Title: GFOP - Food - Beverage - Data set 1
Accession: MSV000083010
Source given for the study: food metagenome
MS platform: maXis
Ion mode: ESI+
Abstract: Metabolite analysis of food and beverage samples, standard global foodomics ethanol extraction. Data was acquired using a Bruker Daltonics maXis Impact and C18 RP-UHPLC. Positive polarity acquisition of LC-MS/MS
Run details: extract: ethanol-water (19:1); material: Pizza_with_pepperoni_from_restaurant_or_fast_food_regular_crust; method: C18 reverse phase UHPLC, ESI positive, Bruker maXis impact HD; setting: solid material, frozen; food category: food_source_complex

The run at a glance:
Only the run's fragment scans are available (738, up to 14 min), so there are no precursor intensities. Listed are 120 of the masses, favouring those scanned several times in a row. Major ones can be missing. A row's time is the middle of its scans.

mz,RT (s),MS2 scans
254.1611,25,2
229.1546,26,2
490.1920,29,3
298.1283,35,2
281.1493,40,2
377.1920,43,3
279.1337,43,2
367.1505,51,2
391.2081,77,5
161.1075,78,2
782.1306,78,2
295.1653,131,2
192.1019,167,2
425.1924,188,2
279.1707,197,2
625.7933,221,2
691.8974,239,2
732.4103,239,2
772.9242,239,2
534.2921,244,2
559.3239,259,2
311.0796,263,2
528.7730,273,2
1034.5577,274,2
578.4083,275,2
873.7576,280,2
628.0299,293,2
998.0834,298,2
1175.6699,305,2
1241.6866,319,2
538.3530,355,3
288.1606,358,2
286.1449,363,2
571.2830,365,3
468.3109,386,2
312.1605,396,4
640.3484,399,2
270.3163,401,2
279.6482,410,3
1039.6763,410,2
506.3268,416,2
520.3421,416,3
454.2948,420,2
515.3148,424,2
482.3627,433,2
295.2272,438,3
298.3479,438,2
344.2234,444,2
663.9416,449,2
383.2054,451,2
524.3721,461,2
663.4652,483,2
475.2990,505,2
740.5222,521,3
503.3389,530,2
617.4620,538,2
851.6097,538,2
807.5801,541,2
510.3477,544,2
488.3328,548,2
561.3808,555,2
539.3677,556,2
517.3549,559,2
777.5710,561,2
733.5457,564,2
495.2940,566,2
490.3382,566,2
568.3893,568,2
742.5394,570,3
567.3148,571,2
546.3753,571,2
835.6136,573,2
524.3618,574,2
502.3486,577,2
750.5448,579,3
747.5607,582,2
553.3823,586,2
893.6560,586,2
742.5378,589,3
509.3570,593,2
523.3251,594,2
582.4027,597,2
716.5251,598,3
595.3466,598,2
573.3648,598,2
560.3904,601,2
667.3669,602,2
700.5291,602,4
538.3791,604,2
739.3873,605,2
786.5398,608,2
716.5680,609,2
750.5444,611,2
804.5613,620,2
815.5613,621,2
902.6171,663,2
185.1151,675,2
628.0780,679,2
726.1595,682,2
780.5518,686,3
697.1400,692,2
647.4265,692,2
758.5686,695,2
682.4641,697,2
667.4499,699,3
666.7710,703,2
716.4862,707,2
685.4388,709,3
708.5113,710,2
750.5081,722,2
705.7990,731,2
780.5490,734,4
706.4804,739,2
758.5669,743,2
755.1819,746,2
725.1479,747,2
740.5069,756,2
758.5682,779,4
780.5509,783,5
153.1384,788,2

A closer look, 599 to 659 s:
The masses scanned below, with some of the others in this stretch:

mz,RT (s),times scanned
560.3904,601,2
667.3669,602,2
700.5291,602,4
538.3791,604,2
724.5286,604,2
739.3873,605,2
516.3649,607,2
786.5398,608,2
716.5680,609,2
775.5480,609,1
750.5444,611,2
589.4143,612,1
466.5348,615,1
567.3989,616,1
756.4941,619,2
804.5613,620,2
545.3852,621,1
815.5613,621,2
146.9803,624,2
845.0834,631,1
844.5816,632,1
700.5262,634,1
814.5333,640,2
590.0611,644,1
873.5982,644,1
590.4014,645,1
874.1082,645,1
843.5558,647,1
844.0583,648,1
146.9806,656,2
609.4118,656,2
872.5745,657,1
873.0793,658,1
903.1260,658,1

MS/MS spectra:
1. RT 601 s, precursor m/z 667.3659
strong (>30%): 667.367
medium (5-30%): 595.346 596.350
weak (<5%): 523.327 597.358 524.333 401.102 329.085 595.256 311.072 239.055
Ranked ion formulas (unconfirmed): C42H51O7+ 0.13.

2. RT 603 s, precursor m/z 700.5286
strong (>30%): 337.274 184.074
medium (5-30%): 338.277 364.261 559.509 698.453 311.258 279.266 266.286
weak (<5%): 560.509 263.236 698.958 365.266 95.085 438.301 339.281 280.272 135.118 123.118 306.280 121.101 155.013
Composition C39H75NO7P+; not identified further. Likely class: Glycerophospholipids.
Peak assignments: 560.509 C36H66NO3+; 559.509 C37H67O3+; 364.261 C18H39NO4P+; 337.274 C21H37O3+; 311.258 C19H35O3+; 266.286 C18H36N+; 263.236 C18H31O+; 184.074 C5H15NO4P+

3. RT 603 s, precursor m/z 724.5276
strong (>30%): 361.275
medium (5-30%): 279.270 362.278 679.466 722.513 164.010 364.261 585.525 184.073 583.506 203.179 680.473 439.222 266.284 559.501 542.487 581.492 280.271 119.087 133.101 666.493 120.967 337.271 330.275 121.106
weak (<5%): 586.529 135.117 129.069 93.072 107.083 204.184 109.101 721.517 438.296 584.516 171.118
Composition C41H75NO7P+; not identified further. Likely class: Glycerophospholipids.
Peak assignments: 680.473 C38H67NO7P+ (C3H8 lost); 679.466 C39H68O7P+ (C2H7N lost); 666.493 C38H69NO6P+ (C3H6O lost); 585.525 C39H69O3+; 439.222 C23H36O6P+; 364.261 C18H39NO4P+; 361.275 C23H37O3+; 279.270 C19H35O+; 266.284 C18H36N+; 203.179 C15H23+; 184.073 C5H15NO4P+; 164.010 C4H7NO4P+; 135.117 C10H15+; 133.101 C10H13+; 119.087 C9H11+

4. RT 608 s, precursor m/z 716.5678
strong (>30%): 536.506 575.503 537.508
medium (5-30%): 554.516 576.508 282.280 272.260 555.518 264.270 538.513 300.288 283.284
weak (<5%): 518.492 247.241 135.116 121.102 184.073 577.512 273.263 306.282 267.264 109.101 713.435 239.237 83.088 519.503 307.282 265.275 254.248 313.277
Likely the lipid HexCer 34:1;O3 (C40H77NO9, [M+H]+). A better scan would help confirm this.
Peak assignments: 575.503 C37H67O4+; 554.516 C34H68NO4+; 536.506 C34H66NO3+; 518.492 C34H64NO2+; 300.288 C18H38NO2+; 282.280 C18H36NO+; 272.260 C16H34NO2+; 264.270 C18H34N+; 247.241 C18H31+; 135.116 C10H15+; 121.102 C9H13+

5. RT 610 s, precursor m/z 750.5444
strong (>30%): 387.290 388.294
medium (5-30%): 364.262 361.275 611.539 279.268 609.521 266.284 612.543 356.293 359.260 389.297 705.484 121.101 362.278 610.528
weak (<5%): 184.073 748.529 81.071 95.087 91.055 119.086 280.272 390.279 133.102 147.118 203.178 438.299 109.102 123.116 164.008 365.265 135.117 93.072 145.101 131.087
Ion C43H77NO7P+, likely [M+H]+ of C43H76NO7P; structure open. Likely class: Glycerophospholipids.
Peak assignments: 705.484 C41H70O7P+ (C2H7N lost); 387.290 C25H39O3+; 361.275 C23H37O3+; 359.260 C23H35O3+; 279.268 C19H35O+; 266.284 C18H36N+; 184.073 C5H15NO4P+; 121.101 C9H13+

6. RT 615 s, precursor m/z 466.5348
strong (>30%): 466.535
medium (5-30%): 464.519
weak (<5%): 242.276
Composition C32H68N+; not identified further.

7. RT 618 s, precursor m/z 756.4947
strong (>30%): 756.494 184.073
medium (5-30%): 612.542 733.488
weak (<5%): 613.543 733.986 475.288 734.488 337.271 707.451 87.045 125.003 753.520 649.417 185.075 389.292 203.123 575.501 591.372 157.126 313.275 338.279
Tentatively the lipid PC 36:8 (C44H72NO8P, [M+H-H2O]+). A better scan would help confirm this.
Peak assignments: 756.494 C44H71NO7P+ precursor; 707.451 C43H64O6P+; 184.073 C5H15NO4P+; 87.045 C4H7O2+

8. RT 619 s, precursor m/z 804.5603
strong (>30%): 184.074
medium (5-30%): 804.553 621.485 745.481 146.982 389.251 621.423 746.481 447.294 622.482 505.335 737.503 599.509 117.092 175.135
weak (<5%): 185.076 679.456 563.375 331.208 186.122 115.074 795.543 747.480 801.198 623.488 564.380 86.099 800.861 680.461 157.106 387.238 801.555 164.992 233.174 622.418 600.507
Likely the lipid PC 38:7 (C46H78NO8P, [M+H]+).
Peak assignments: 804.553 C46H79NO8P+ precursor; 746.481 C42H69NO8P+ (C4H10 lost); 745.481 C43H70O8P+ (C3H9N lost); 599.509 C39H67O4+; 563.375 C29H56O8P+; 184.074 C5H15NO4P+; 175.135 C9H19O3+; 117.092 C6H13O2+

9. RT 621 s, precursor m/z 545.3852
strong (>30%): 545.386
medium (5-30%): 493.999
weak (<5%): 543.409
Best ion formula, uncertain: C31H54NaO6+. A better scan would help confirm this.

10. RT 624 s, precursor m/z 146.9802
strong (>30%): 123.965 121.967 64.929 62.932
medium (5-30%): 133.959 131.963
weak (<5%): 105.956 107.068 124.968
Reads as inorganic or metal-containing ion.

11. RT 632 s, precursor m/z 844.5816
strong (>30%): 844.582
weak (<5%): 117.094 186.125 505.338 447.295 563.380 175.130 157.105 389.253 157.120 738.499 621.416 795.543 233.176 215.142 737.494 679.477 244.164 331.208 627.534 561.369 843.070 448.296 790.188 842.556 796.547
Best ion formula, uncertain: C49H83NO8P+. A better scan would help confirm this.

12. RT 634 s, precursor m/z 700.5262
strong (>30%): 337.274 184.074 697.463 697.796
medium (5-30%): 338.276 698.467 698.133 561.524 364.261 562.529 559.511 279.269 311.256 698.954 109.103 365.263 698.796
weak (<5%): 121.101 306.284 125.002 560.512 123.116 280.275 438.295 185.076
Best ion formula, uncertain: C39H75NO7P+.
Peak assignments: 561.524 C37H69O3+; 559.511 C37H67O3+; 364.261 C18H39NO4P+; 337.274 C21H37O3+; 311.256 C19H35O3+; 279.269 C19H35O+; 184.074 C5H15NO4P+; 125.002 C2H6O4P+; 121.101 C9H13+; 109.103 C8H13+

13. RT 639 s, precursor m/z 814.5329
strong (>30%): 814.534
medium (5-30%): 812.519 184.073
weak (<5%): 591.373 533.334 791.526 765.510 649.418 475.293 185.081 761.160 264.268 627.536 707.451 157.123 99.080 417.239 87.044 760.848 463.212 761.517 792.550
Best ion formula, uncertain: C45H78NNaO8P+. Another ion of the same compound would help confirm this.

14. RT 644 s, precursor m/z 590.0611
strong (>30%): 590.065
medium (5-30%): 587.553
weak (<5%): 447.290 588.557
Reads as inorganic or metal-containing ion. A better scan would help confirm this.

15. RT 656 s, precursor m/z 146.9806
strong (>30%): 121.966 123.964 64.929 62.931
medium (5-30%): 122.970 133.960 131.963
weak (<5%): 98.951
Reads as inorganic or metal-containing ion.

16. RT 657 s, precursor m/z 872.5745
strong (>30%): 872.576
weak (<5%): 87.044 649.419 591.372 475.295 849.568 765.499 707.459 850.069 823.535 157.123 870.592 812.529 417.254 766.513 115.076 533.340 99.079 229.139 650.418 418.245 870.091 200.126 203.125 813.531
Best ion formula, uncertain: C50H83NO9P+. A better scan would help confirm this.
Peak assignments: 872.576 C50H83NO9P+ precursor; 823.535 C49H76O8P+; 812.529 C47H75NO8P+ (C3H8O lost); 766.513 C46H73NO6P+; 650.418 C36H61NO7P+; 533.340 C31H50O5P+; 157.123 C9H17O2+; 115.076 C6H11O2+; 99.079 C6H11O+; 87.044 C4H7O2+

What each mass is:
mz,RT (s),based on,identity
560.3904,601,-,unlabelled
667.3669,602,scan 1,unlabelled
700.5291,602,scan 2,C39H75NO7P+
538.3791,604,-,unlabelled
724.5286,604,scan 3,C41H75NO7P+
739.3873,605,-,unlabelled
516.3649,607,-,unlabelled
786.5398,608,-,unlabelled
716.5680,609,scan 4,"likely HexCer 34:1;O3, C40H77NO9 [M+H]+"
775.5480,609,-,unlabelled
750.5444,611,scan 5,probably C43H76NO7P [M+H]+
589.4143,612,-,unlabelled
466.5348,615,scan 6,probably C32H68N+
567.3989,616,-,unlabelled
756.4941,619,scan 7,"tentatively PC 36:8, C44H72NO8P [M+H-H2O]+"
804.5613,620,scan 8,"likely PC 38:7, C46H78NO8P [M+H]+"
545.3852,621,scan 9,tentatively C31H54NaO6+
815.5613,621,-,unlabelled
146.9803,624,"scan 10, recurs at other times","probably an inorganic or metal-containing ion (perhaps background, or a peak's tail)"
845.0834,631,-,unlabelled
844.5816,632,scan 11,tentatively C49H83NO8P+
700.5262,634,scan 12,tentatively C39H75NO7P+
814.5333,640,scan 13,tentatively C45H78NNaO8P+
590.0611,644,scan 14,probably an inorganic or metal-containing ion
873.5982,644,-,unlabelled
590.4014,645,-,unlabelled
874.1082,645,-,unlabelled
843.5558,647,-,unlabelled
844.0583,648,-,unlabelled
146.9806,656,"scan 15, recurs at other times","probably an inorganic or metal-containing ion (perhaps background, or a peak's tail)"
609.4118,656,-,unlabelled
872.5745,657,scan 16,tentatively C50H83NO9P+
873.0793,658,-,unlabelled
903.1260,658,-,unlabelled